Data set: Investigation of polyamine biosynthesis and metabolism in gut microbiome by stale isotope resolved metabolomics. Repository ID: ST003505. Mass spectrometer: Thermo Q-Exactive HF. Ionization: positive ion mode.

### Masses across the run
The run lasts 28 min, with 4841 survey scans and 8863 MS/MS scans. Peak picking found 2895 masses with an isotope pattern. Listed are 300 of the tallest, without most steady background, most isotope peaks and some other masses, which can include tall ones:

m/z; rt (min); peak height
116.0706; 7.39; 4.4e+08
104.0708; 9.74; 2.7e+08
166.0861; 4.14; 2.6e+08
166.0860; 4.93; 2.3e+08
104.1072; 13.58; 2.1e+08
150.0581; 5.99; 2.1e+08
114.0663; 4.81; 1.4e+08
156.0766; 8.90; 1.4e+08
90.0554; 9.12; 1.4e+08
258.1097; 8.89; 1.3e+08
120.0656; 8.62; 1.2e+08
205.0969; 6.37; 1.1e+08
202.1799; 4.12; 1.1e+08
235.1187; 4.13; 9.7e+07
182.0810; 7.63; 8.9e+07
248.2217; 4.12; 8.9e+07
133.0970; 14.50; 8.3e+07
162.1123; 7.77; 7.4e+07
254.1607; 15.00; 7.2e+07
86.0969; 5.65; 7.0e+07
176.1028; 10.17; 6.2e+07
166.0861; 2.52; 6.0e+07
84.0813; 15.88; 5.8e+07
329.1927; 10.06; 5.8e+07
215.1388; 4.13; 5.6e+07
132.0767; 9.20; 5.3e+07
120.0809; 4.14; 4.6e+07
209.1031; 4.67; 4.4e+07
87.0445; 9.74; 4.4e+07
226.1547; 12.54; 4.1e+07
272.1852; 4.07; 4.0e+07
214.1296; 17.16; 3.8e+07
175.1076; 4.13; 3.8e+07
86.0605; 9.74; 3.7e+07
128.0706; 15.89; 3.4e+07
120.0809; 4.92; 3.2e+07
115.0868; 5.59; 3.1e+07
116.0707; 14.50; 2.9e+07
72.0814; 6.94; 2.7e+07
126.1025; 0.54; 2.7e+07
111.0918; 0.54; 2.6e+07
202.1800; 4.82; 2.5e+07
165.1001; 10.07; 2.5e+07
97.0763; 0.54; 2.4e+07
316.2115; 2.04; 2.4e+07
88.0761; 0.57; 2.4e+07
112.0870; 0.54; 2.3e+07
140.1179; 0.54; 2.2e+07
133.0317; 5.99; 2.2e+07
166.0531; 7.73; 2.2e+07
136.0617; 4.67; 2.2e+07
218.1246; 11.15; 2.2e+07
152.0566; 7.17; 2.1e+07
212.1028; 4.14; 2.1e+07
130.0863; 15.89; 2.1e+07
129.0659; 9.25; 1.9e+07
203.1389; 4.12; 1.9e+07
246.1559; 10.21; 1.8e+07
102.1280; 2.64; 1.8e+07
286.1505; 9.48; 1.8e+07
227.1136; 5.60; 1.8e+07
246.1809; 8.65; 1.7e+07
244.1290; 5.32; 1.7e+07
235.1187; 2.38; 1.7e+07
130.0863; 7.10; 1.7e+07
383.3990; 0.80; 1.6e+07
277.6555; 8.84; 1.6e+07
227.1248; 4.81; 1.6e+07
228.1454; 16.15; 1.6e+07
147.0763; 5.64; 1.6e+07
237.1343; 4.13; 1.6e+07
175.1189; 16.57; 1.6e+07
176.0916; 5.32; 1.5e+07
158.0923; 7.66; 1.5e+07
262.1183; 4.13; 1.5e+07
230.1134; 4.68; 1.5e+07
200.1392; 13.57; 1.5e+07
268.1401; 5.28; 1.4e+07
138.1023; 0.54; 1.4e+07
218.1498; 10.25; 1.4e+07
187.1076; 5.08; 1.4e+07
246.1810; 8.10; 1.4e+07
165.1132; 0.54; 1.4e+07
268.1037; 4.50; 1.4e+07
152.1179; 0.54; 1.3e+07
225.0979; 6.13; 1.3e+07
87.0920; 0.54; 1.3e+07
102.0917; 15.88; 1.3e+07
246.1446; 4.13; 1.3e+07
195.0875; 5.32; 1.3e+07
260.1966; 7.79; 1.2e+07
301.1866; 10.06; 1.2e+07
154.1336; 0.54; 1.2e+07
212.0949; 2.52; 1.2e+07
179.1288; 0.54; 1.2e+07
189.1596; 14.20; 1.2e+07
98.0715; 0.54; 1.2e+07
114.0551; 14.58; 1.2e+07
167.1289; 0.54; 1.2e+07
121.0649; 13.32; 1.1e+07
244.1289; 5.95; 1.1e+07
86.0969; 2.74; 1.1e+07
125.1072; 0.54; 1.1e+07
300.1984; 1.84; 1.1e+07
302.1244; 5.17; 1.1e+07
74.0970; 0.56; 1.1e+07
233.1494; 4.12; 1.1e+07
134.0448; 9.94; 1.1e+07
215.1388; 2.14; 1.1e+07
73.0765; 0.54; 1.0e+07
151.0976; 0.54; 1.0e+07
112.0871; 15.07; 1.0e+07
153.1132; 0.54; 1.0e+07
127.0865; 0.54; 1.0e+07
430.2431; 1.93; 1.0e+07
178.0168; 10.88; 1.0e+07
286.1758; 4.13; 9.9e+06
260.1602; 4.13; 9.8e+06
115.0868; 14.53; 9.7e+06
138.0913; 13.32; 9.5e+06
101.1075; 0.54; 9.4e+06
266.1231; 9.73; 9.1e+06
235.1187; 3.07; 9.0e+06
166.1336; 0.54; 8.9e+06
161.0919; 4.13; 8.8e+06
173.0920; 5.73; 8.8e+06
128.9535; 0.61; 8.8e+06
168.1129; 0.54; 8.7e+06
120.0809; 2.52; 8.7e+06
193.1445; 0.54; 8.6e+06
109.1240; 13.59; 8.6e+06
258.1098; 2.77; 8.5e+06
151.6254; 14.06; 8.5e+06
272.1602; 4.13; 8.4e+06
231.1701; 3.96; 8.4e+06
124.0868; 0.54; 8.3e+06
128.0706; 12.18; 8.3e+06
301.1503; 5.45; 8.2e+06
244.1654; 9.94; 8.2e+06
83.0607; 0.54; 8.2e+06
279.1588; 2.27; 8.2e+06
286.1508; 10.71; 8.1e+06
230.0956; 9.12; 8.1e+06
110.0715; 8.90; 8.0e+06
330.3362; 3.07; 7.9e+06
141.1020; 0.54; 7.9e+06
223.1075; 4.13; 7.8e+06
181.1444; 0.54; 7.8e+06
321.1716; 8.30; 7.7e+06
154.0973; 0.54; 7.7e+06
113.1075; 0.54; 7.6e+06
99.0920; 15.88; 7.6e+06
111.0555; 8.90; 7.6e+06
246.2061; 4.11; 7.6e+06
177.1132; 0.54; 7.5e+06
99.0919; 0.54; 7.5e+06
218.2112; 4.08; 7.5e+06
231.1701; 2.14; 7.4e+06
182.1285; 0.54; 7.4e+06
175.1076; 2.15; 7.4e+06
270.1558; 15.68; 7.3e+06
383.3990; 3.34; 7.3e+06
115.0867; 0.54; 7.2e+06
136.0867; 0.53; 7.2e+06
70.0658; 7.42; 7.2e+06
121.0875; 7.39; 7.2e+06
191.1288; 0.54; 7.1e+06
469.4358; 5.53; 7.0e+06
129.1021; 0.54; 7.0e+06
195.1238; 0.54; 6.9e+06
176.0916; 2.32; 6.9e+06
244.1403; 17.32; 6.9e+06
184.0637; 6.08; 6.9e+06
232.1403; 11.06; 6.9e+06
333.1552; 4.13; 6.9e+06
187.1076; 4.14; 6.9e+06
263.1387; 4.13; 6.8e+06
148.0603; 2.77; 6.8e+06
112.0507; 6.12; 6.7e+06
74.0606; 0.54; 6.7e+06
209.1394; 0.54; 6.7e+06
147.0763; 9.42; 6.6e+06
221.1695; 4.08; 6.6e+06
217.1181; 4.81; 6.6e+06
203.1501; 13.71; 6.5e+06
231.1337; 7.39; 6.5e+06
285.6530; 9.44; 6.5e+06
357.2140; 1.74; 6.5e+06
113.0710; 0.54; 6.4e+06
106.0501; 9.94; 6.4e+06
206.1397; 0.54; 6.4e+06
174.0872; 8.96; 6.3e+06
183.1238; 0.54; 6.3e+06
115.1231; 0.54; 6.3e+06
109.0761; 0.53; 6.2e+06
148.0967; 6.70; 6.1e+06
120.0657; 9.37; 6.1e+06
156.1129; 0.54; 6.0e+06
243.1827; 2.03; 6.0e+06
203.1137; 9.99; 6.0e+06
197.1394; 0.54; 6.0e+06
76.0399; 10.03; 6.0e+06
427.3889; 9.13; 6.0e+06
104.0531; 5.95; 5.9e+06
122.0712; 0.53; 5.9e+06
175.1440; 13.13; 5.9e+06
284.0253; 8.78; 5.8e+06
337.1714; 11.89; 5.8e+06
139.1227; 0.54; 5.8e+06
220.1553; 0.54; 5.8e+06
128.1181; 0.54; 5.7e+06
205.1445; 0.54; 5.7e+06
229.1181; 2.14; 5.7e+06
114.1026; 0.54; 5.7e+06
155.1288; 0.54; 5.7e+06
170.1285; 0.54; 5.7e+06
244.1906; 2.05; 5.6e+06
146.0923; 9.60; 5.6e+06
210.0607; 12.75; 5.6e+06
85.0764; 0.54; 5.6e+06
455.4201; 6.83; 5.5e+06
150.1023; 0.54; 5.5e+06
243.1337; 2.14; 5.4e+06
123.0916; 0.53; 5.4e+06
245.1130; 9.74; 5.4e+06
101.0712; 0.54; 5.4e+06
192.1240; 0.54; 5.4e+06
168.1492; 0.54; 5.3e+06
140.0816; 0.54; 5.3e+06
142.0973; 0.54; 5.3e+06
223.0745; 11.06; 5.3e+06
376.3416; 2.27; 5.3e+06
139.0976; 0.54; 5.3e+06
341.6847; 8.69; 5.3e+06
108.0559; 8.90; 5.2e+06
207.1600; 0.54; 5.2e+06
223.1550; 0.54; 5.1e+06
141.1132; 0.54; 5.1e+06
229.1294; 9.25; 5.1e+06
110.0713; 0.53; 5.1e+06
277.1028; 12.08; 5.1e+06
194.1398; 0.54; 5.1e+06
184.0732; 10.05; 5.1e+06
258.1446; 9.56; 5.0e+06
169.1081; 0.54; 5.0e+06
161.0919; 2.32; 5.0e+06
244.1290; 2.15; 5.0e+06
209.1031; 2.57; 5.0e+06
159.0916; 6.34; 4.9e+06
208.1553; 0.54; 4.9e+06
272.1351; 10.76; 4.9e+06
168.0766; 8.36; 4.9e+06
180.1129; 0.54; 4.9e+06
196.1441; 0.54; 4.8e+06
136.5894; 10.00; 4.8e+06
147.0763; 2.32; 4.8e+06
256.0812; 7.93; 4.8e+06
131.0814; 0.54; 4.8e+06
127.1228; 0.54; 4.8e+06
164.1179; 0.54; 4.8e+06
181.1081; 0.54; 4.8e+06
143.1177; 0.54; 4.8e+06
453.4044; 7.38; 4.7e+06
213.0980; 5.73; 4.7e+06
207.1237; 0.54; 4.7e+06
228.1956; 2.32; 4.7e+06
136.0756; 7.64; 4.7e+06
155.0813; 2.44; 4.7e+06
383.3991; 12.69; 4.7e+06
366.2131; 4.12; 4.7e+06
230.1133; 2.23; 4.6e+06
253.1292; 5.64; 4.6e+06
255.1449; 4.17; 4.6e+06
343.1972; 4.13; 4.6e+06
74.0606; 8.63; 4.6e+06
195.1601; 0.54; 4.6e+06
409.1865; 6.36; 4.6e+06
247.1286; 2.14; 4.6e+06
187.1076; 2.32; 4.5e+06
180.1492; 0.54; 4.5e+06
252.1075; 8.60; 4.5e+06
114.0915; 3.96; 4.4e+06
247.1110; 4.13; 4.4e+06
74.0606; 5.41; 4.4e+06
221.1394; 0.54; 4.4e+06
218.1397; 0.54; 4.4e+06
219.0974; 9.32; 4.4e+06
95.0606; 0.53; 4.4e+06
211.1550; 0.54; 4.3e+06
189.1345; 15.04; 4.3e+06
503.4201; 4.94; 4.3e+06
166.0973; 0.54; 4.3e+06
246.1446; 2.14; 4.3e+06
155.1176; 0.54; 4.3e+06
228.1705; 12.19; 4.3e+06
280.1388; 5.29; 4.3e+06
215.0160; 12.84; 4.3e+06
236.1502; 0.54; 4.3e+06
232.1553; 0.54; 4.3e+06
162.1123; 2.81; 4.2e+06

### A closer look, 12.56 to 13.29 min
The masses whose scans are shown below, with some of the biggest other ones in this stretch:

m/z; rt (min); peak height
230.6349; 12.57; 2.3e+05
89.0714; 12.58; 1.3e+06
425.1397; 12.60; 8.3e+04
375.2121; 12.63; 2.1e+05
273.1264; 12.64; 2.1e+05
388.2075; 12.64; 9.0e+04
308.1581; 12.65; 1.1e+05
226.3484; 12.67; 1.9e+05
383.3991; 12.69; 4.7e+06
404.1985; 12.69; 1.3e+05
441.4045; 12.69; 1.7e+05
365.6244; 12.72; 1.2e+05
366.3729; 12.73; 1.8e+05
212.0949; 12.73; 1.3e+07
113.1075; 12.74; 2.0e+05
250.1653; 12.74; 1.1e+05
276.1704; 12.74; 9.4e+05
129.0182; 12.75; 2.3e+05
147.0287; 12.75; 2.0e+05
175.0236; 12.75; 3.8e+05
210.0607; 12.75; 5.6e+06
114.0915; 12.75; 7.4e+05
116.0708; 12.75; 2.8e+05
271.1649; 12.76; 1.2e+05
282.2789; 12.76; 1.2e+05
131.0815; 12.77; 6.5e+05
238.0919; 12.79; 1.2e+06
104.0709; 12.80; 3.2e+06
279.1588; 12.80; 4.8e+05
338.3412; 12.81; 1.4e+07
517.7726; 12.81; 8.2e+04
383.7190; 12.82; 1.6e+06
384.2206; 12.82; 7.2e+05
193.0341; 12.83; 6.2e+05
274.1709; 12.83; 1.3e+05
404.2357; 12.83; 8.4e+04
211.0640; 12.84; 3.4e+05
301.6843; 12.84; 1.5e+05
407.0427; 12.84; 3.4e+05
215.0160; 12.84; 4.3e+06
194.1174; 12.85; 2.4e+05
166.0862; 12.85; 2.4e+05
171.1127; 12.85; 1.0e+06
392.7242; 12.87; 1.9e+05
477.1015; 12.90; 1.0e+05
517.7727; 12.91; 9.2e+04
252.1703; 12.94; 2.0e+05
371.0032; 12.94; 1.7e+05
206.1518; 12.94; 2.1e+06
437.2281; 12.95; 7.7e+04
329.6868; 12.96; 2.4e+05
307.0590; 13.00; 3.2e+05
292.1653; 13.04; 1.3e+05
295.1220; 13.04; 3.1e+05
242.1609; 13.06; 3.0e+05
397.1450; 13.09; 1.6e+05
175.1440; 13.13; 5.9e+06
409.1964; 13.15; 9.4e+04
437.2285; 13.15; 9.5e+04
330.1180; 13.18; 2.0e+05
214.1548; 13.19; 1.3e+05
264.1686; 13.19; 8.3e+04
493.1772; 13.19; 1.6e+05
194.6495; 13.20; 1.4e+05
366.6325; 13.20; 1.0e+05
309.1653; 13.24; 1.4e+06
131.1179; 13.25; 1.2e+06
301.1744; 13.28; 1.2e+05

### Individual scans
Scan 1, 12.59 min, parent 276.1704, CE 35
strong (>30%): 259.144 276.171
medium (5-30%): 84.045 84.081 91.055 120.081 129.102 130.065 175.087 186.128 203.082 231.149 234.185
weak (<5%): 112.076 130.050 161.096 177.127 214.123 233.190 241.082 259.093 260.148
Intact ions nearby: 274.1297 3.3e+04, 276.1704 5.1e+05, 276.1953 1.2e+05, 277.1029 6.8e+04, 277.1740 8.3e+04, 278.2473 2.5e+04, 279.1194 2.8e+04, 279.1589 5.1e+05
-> Composition C15H22N3O2+; not identified further. Likely class: Carboxylic acids and derivatives.
Peak formulas, by exact mass:
- 84.045 C4H6NO+
- 84.081 C5H10N+
- 91.055 C7H7+
- 120.081 C8H10N+
- 129.102 C6H13N2O+
- 130.065 C9H8N+
- 161.096 C11H13O+
- 175.087 C10H11N2O+
- 186.128 C13H16N+ (C2H6N2O2 lost)
- 203.082 C11H11N2O2+ (C4H11N lost)
- 231.149 C14H19N2O+ (CH3NO lost)
- 259.144 C15H19N2O2+ (NH3 lost)
- 276.171 precursor

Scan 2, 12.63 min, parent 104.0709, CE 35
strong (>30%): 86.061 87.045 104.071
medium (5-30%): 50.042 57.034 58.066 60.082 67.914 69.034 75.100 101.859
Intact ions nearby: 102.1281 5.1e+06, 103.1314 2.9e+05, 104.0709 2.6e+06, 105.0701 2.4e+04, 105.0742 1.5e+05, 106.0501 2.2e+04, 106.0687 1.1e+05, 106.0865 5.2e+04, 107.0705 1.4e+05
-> Likely formula C4H9NO2 ([M+H]+, ion C4H10NO2+).
Peak formulas, by exact mass:
- 57.034 C3H5O+ (CH5NO lost)
- 58.066 C3H8N+ (CH2O2 lost)
- 60.082 C3H10N+ (CO2 lost)
- 69.034 C4H5O+ (H2O + NH3 lost)
- 86.061 C4H8NO+ (H2O lost)
- 87.045 C4H7O2+ (NH3 lost)
- 104.071 precursor
Structure candidates for C4H9NO2 [M+H]+, most likely first:
- gamma-Aminobutyric acid, NCCCC(=O)O 0.40
- other 0.60

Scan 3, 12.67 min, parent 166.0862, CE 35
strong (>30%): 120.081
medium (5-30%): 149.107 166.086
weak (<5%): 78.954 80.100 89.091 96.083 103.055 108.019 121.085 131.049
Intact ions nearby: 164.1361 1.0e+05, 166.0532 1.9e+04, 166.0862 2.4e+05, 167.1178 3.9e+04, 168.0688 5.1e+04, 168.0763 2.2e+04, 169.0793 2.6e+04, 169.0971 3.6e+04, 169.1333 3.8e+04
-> [M+H]+ of C9H11NO2: Phenylalanine, NC(Cc1ccccc1)C(=O)O. Likely class: Carboxylic acids and derivatives.
Peak formulas, by exact mass:
- 103.055 C8H7+ (CH5NO2 lost)
- 120.081 C8H10N+ phenylalanine immonium
- 131.049 C9H7O+ (H2O + NH3 lost)
- 166.086 precursor
Structure candidates for C9H11NO2 [M+H]+, most likely first:
- Phenylalanine, NC(Cc1ccccc1)C(=O)O 0.91
- other 0.09

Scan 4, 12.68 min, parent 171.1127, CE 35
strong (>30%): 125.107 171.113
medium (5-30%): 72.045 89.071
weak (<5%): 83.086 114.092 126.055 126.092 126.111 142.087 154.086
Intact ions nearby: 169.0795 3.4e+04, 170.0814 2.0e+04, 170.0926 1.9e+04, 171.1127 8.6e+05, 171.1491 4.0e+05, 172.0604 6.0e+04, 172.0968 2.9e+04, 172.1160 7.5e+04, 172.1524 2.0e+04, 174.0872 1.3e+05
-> Composition C8H15N2O2+; not identified further.
Peak formulas, by exact mass:
- 72.045 C3H6NO+ (C5H9NO lost)
- 83.086 C6H11+ (C2H4N2O2 lost)
- 89.071 C3H9N2O+ (C5H6O lost)
- 114.092 C6H12NO+ (C2H3NO lost)
- 125.107 C7H13N2+ (CH2O2 lost)
- 126.092 C7H12NO+ (CH3NO lost)
- 142.087 C7H12NO2+ (CH3N lost)
- 154.086 C8H12NO2+ (NH3 lost)
- 171.113 precursor

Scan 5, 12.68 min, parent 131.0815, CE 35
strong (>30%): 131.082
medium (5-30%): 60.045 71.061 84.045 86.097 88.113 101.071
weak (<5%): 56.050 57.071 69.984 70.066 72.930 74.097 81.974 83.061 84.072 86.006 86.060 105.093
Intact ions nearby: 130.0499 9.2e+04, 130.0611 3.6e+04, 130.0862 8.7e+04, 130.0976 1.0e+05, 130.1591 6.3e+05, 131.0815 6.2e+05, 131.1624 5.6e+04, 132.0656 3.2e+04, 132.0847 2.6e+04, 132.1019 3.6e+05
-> Composition C5H11N2O2+; not identified further.
Peak formulas, by exact mass:
- 56.050 C3H6N+ (C2H5NO2 lost)
- 57.071 C4H9+ (CH2N2O2 lost)
- 60.045 C2H6NO+ (C3H5NO lost)
- 70.066 C4H8N+ (CH3NO2 lost)
- 71.061 C3H7N2+ (C2H4O2 lost)
- 83.061 C4H7N2+ (CH4O2 lost)
- 84.045 C4H6NO+ (CH5NO lost)
- 86.060 C4H8NO+ (CH3NO lost)
- 101.071 C4H9N2O+ (CH2O lost)
- 131.082 precursor

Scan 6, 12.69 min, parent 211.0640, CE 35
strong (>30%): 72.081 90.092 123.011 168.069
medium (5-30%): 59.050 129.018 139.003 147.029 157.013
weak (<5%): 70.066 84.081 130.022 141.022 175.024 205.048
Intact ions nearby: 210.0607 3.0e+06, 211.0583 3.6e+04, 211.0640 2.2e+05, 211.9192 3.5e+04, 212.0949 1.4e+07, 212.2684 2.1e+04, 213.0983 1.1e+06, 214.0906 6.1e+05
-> Composition C6H12NO7+; not identified further. Likely class: Carboxylic acids and derivatives. The selected precursor is its M+1 isotope peak.

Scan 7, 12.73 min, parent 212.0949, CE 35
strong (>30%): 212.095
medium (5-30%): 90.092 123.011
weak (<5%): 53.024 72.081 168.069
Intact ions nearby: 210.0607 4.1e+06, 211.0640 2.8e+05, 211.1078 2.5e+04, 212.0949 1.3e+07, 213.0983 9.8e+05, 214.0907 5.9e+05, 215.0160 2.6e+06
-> Composition C7H18NO4S+; not identified further. Likely class: Organic sulfonic acids and derivatives.
Peak formulas, by exact mass:
- 72.081 C4H10N+
- 90.092 C4H12NO+
- 123.011 C3H7O3S+ (C4H11NO lost)
- 168.069 C5H14NO3S+ (C2H4O lost)
- 212.095 precursor

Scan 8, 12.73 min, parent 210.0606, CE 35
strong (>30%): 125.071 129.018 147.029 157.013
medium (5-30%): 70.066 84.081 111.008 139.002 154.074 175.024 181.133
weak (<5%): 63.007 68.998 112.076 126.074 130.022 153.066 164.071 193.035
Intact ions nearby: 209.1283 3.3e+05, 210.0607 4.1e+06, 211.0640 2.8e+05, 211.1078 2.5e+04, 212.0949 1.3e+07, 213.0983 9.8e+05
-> Likely Citric acid, O=C(O)CC(O)(CC(=O)O)C(=O)O (C6H8O7, [M+NH4]+). Likely class: Carboxylic acids and derivatives.
Peak formulas, by exact mass:
- 111.008 C5H3O3+
- 129.018 C5H5O4+
- 147.029 C5H7O5+ (CH5NO2 lost)
- 157.013 C6H5O5+ (2 H2O + NH3 lost)
- 175.024 C6H7O6+ (H2O + NH3 lost)
Structure candidates for C6H8O7 [M+NH4]+, most likely first:
- Citric acid, O=C(O)CC(O)(CC(=O)O)C(=O)O 0.89
- other 0.11

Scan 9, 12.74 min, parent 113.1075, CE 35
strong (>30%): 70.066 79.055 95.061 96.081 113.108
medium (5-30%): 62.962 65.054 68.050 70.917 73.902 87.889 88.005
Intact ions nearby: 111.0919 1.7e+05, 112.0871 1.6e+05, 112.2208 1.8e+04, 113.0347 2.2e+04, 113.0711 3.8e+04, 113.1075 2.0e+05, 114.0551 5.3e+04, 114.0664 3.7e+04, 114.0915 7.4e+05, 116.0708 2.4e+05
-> Tentative composition C6H13N2+. The call may need more than this one scan.
Peak formulas, by exact mass:
- 68.050 C4H6N+ (C2H7N lost)
- 70.066 C4H8N+ (C2H5N lost)
- 96.081 C6H10N+ (NH3 lost)
- 113.108 precursor
Structure candidates for C6H12N2 [M+H]+, most likely first:
- 6-aminohexanenitrile, N#CCCCCCN 0.10
- other 0.90

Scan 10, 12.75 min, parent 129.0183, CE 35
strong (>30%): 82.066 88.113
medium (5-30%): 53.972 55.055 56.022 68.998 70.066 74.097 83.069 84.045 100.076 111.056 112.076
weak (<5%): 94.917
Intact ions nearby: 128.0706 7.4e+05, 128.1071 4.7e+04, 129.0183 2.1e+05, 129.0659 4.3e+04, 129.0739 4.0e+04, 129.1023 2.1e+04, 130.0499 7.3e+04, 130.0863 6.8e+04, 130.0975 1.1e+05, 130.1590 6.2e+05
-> Comes out with scan 8, whose fragments include this mass, so it may be a piece broken off in the ion source. Going by this scan only: Losses from the precursor: C2H4O2 to 68.998. Formula: undetermined. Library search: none.

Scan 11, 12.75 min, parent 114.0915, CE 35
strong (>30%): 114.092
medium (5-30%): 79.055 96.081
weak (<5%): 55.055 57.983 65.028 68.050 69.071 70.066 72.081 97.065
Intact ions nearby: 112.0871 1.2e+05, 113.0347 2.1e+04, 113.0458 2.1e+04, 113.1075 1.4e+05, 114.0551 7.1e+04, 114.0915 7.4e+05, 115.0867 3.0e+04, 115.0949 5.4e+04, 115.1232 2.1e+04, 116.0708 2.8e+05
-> Composition C6H12NO+; not identified further.
Peak formulas, by exact mass:
- 55.055 C4H7+ (C2H5NO lost)
- 68.050 C4H6N+ (C2H6O lost)
- 69.071 C5H9+ (CH3NO lost)
- 70.066 C4H8N+ (C2H4O lost)
- 72.081 C4H10N+ (C2H2O lost)
- 79.055 C6H7+ (H2O + NH3 lost)
- 96.081 C6H10N+ (H2O lost)
- 97.065 C6H9O+ (NH3 lost)
- 114.092 precursor

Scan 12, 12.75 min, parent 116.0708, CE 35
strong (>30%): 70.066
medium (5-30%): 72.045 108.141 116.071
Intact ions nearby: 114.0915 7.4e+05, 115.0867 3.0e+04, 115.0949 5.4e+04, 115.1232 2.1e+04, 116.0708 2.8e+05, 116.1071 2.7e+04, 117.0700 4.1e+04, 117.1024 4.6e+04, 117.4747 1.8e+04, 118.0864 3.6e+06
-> Composition C5H10NO2+; not identified further. Likely class: Carboxylic acids and derivatives.
Peak formulas, by exact mass:
- 70.066 C4H8N+ (CH2O2 lost)
- 72.045 C3H6NO+ (C2H4O lost)
- 116.071 precursor
Structure candidates for C5H9NO2 [M+H]+, most likely first:
- Proline, O=C(O)C1CCCN1 0.18
- Allylglycine, C=CCC(N)C(=O)O 0.03
- other 0.79

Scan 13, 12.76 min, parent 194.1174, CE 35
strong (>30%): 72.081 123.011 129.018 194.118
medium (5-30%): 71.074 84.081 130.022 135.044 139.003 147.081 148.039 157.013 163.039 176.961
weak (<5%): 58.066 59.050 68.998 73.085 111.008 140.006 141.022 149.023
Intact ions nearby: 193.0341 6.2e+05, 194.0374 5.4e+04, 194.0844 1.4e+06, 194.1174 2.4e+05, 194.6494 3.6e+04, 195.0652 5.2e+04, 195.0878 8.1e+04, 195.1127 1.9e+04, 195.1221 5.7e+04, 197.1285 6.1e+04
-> Tentative composition C11H16NO2+. The call may need more than this one scan. The spectrum may be mixed.
Peak formulas, by exact mass:
- 59.050 C3H7O+
- 68.998 C3HO2+
- 72.081 C4H10N+
- 84.081 C5H10N+
- 135.044 C8H7O2+ (C3H9N lost)
- 147.081 C10H11O+ (CH5NO lost)
- 194.118 precursor

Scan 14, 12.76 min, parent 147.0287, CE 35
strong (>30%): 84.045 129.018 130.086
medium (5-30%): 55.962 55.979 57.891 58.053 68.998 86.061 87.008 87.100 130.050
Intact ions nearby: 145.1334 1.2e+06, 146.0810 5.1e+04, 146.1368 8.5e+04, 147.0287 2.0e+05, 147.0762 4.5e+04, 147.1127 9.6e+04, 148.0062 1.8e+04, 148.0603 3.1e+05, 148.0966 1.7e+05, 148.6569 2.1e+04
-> Elutes with scan 8, which has this ion among its fragments, so it may be a piece formed before the scan. From this scan alone: Composition C5H7O5+; not identified further. May be an in-source fragment. Some main peaks are unassigned, so the spectrum may be mixed.

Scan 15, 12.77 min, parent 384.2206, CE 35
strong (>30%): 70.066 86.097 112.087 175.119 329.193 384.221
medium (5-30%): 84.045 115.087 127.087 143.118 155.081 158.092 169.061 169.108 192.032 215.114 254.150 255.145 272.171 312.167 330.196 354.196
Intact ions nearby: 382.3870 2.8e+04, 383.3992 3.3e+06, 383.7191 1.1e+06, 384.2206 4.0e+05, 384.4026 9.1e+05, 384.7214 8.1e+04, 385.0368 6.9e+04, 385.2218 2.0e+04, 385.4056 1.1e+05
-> Low-mass fragments fit 169.108 C7H13N4O+, 169.061 C7H9N2O3+, 158.092 C6H12N3O2+, 143.118 C7H15N2O+, 127.087 C6H11N2O+, 115.087 C5H11N2O+, 112.087 C5H10N3+, 86.097 C5H12N+, 84.045 C4H6NO+, 70.066 C4H8N+. Formula: undetermined. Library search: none. The spectrum may be mixed.

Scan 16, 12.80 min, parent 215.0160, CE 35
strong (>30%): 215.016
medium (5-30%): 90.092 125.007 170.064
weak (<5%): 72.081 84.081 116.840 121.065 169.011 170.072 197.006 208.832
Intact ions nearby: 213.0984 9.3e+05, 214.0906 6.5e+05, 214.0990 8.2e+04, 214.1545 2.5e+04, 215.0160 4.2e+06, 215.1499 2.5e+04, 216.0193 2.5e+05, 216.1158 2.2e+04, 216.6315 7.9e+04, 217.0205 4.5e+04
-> Losses from the precursor: H2O to 197.006, CH2O2 to 169.011. Formula: undetermined. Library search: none.

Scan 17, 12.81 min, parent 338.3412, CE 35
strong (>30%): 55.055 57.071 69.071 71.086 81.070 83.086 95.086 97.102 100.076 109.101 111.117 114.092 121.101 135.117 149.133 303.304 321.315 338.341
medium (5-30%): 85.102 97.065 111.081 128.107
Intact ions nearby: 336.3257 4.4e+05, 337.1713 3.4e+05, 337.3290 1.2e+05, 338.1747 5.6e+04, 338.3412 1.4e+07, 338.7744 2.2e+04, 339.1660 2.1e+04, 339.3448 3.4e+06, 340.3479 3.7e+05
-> Likely formula C22H43NO ([M+H]+, ion C22H44NO+). Likely class: Fatty Acyls.
Peak formulas, by exact mass:
- 55.055 C4H7+
- 57.071 C4H9+
- 69.071 C5H9+
- 71.086 C5H11+
- 81.070 C6H9+
- 83.086 C6H11+
- 85.102 C6H13+
- 95.086 C7H11+
- 97.065 C6H9O+
- 97.102 C7H13+
- 100.076 C5H10NO+
- 109.101 C8H13+
- 111.081 C7H11O+
- 111.117 C8H15+
- 114.092 C6H12NO+
- 121.101 C9H13+
- 128.107 C7H14NO+
- 135.117 C10H15+
- 149.133 C11H17+
- 303.304 C22H39+ (H2O + NH3 lost)
- 321.315 C22H41O+ (NH3 lost)
- 338.341 precursor

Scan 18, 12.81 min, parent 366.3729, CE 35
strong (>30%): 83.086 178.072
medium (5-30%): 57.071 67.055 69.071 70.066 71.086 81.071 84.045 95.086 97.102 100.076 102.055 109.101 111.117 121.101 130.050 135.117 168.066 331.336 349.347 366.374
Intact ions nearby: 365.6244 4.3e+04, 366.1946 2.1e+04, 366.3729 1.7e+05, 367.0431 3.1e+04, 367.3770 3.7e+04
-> Tentative composition C24H48NO+.
Peak formulas, by exact mass:
- 57.071 C4H9+
- 67.055 C5H7+
- 69.071 C5H9+
- 70.066 C4H8N+
- 71.086 C5H11+
- 81.071 C6H9+
- 83.086 C6H11+
- 84.045 C4H6NO+
- 95.086 C7H11+
- 97.102 C7H13+
- 100.076 C5H10NO+
- 109.101 C8H13+
- 111.117 C8H15+
- 121.101 C9H13+
- 135.117 C10H15+
- 331.336 C24H43+ (H2O + NH3 lost)
- 349.347 C24H45O+ (NH3 lost)
- 366.374 precursor

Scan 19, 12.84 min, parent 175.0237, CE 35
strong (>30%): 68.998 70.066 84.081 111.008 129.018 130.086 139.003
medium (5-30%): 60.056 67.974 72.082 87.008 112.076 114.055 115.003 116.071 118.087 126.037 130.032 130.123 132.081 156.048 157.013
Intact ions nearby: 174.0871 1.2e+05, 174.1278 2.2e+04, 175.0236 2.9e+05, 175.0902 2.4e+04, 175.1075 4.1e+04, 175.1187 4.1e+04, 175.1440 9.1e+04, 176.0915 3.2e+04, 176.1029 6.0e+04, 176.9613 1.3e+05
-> Comes out with scan 8, and the two masses fit one molecule, C6H8O7, as [M+NH4]+ there and [M+H-H2O]+ here. Without that clue: Losses from the precursor: H2O to 157.013, 2 H2O to 139.003, CH2O2 to 129.018, CH2O2 + H2O to 111.008. Low-mass fragments fit 129.018 C5H5O4+, 115.003 C4H3O4+, 111.008 C5H3O3+, 87.008 C3H3O3+. Formula: undetermined. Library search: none.

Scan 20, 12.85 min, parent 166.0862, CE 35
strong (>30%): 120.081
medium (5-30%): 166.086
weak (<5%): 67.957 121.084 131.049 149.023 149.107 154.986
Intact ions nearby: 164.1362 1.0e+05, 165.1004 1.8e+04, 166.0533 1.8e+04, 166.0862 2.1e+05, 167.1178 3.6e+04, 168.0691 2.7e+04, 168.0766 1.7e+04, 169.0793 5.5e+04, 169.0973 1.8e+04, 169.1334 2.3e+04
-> Tentatively Phenylalanine, NC(Cc1ccccc1)C(=O)O (C9H11NO2, [M+H]+). Likely class: Carboxylic acids and derivatives.
Peak formulas, by exact mass:
- 120.081 C8H10N+ (CH2O2 lost)
- 166.086 precursor
Structure candidates for C9H11NO2 [M+H]+, most likely first:
- Phenylalanine, NC(Cc1ccccc1)C(=O)O 0.65
- other 0.35

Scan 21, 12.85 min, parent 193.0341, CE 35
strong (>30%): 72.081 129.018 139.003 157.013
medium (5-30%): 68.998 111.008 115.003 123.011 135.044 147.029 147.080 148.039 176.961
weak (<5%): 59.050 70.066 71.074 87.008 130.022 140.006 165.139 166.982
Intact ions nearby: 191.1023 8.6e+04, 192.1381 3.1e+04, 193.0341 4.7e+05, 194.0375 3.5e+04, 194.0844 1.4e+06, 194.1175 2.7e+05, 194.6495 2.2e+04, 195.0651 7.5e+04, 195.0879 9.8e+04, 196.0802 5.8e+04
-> Comes out with scan 8, and the two masses fit one molecule, C6H8O7, as [M+NH4]+ there and [M+H]+ here. Likely Citric acid, O=C(O)CC(O)(CC(=O)O)C(=O)O (C6H8O7, [M+H]+). Likely class: Carboxylic acids and derivatives.
Peak formulas, by exact mass:
- 68.998 C3HO2+
- 111.008 C5H3O3+
- 115.003 C4H3O4+ (C2H6O3 lost)
- 129.018 C5H5O4+ (CH2O2 + H2O lost)
- 147.029 C5H7O5+ (CH2O2 lost)
- 157.013 C6H5O5+ (2 H2O lost)
Structure candidates for C6H8O7 [M+H]+, most likely first:
- Citric acid, O=C(O)CC(O)(CC(=O)O)C(=O)O 0.72
- 2-(dioxiran-3-ylmethyl)-2-hydroxybutanedioic acid, O=C(O)CC(O)(CC1OO1)C(=O)O 0.12
- 2-[(3R)-3,5,5-trihydroxy-2-oxooxolan-3-yl]acetic acid, O=C(O)CC1(O)CC(O)(O)OC1=O 0.04
- other 0.12

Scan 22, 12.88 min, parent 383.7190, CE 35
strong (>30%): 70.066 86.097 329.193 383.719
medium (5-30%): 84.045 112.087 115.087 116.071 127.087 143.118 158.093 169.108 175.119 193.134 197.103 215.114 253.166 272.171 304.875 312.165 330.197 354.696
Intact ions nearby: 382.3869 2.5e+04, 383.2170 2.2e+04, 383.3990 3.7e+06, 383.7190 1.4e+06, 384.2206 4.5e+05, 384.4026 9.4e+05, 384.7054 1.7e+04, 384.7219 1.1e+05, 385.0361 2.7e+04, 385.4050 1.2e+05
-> Low-mass fragments fit 169.108 C7H13N4O+, 158.093 C6H12N3O2+, 143.118 C7H15N2O+, 127.087 C6H11N2O+, 116.071 C5H10NO2+, 115.087 C5H11N2O+, 112.087 C5H10N3+, 86.097 C5H12N+, 84.045 C4H6NO+, 70.066 C4H8N+. Formula: undetermined. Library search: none. The spectrum may be mixed.

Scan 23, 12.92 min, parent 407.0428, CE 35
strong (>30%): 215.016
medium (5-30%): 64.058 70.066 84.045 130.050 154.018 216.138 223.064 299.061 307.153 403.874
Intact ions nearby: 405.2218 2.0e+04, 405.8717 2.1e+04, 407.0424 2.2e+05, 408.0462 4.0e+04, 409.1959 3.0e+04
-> Low-mass fragments fit 130.050 C5H8NO3+, 84.045 C4H6NO+, 70.066 C4H8N+. Formula: undetermined. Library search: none.

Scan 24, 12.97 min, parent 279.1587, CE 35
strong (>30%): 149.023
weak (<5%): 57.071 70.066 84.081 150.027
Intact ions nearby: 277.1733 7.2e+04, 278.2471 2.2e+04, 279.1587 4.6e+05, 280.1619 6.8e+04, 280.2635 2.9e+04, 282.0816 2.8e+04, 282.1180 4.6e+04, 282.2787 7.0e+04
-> [M+H]+ of C16H22O4; a weak lead is Dibutyl phthalate, CCCCOC(=O)c1ccccc1C(=O)OCCCC or something close to it. Likely class: Benzene and substituted derivatives. A better scan would help confirm this.
Peak formulas, by exact mass:
- 57.071 C4H9+
- 149.023 C8H5O3+

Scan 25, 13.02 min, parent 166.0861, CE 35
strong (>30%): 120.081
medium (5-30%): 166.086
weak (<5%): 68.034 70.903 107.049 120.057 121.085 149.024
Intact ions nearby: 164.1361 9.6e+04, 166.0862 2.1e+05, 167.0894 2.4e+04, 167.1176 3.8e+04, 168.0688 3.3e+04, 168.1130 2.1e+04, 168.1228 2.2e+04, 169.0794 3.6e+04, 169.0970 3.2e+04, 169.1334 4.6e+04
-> Likely formula C9H11NO2 ([M+H]+, ion C9H12NO2+).
Peak formulas, by exact mass:
- 120.081 C8H10N+ (CH2O2 lost)
- 166.086 precursor
Structure candidates for C9H11NO2 [M+H]+, most likely first:
- Phenylalanine, NC(Cc1ccccc1)C(=O)O 0.46
- other 0.54

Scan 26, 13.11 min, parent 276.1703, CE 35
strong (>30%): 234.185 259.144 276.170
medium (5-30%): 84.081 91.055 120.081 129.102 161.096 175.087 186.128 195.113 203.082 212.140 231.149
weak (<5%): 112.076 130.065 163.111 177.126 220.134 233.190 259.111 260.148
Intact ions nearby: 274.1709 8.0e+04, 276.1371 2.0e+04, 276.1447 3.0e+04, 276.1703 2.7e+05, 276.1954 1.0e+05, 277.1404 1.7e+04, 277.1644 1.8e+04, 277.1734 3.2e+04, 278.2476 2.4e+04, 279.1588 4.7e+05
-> Composition C15H22N3O2+; not identified further. Likely class: Carboxylic acids and derivatives.
Peak formulas, by exact mass:
- 84.081 C5H10N+
- 91.055 C7H7+
- 120.081 C8H10N+
- 129.102 C6H13N2O+
- 130.065 C9H8N+
- 161.096 C11H13O+
- 175.087 C10H11N2O+
- 186.128 C13H16N+ (C2H6N2O2 lost)
- 195.113 C10H15N2O2+ (C5H7N lost)
- 203.082 C11H11N2O2+ (C4H11N lost)
- 212.140 C10H18N3O2+ (C5H4 lost)
- 231.149 C14H19N2O+ (CH3NO lost)
- 259.144 C15H19N2O2+ (NH3 lost)
- 276.170 precursor

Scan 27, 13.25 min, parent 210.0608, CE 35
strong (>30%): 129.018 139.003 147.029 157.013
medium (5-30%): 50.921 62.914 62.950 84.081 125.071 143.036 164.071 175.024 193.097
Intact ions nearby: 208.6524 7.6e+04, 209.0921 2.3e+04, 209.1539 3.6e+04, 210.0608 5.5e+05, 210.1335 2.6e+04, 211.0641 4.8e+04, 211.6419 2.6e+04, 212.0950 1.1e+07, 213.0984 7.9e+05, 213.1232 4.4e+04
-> [M+NH4]+ of C6H8O7: Citric acid, O=C(O)CC(O)(CC(=O)O)C(=O)O. Likely class: Carboxylic acids and derivatives.
Peak formulas, by exact mass:
- 129.018 C5H5O4+
- 147.029 C5H7O5+ (CH5NO2 lost)
- 157.013 C6H5O5+ (2 H2O + NH3 lost)
- 175.024 C6H7O6+ (H2O + NH3 lost)
Structure candidates for C6H8O7 [M+NH4]+, most likely first:
- Citric acid, O=C(O)CC(O)(CC(=O)O)C(=O)O 0.90
- other 0.10

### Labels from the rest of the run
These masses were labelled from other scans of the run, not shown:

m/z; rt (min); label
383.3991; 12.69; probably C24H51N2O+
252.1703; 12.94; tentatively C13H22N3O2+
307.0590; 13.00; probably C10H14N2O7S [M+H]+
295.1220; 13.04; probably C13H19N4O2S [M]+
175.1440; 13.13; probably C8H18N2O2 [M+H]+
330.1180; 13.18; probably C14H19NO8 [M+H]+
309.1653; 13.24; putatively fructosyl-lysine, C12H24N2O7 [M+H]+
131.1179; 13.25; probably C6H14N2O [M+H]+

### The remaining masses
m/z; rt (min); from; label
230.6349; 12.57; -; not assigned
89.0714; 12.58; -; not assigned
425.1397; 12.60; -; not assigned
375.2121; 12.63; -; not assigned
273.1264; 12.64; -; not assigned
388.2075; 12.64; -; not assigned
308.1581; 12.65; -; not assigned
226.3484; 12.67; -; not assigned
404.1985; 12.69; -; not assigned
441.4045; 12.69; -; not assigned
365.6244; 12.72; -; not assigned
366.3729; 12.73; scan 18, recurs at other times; tentatively C24H48NO+ (perhaps background, or a peak's tail)
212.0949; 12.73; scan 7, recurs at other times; C7H18NO4S+ (perhaps background, or a peak's tail)
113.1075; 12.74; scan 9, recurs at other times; tentatively C6H13N2+ (perhaps background, or a peak's tail)
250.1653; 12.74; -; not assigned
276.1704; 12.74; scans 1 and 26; C15H22N3O2+
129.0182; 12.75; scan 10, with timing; probably an in-source fragment of the molecule that gives 210.0607 (likely Citric acid)
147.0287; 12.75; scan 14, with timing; C5H7O5+, probably an in-source fragment of the molecule that gives 210.0607 (likely Citric acid)
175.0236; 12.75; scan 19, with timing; probably [M+H-H2O]+ of the molecule that gives 210.0607 (likely Citric acid)
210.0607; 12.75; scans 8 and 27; likely Citric acid, C6H8O7 [M+NH4]+
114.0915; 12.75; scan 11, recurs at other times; C6H12NO+ (perhaps background, or a peak's tail)
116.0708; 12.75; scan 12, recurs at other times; C5H10NO2+ (perhaps background, or a peak's tail)
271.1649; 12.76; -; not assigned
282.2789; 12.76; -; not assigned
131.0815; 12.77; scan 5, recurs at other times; C5H11N2O2+ (perhaps background, or a peak's tail)
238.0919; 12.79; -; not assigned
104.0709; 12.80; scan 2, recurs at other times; probably C4H9NO2 [M+H]+ (perhaps background, or a peak's tail)
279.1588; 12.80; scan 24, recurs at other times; tentatively Dibutyl phthalate or an isomer, C16H22O4 [M+H]+, usually a lab contaminant (perhaps background, or a peak's tail)
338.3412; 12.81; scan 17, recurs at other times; probably C22H43NO [M+H]+ (perhaps background, or a peak's tail)
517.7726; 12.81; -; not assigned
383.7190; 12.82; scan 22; not assigned
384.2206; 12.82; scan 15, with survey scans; probably an isotope peak of 383.7190
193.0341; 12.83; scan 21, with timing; probably [M+H]+ of the molecule that gives 210.0607 (likely Citric acid)
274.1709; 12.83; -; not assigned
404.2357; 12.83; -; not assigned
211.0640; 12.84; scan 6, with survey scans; probably an isotope peak of 210.0607
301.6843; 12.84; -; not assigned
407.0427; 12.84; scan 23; not assigned
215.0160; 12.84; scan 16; not assigned
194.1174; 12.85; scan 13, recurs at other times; tentatively C11H16NO2+ (the spectrum may be mixed) (perhaps background, or a peak's tail)
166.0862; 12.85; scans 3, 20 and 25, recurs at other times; Phenylalanine, C9H11NO2 [M+H]+ (perhaps background, or a peak's tail)
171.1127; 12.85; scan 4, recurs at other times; C8H15N2O2+ (perhaps background, or a peak's tail)
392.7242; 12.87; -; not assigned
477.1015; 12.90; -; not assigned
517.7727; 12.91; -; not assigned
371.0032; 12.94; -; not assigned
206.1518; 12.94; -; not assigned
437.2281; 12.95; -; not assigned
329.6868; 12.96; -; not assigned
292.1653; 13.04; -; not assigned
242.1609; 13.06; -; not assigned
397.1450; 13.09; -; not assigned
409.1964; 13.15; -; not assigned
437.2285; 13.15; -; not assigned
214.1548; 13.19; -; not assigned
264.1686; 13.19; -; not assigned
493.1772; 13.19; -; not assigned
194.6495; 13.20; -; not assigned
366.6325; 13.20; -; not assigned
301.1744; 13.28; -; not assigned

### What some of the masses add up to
- At 12.75 min, 5 masses probably come from one molecule, likely Citric acid (C6H8O7): 210.0607 [M+NH4]+, 193.0341 [M+H]+, 175.0236 [M+H-H2O]+, 129.0182 fragment and 147.0287 fragment.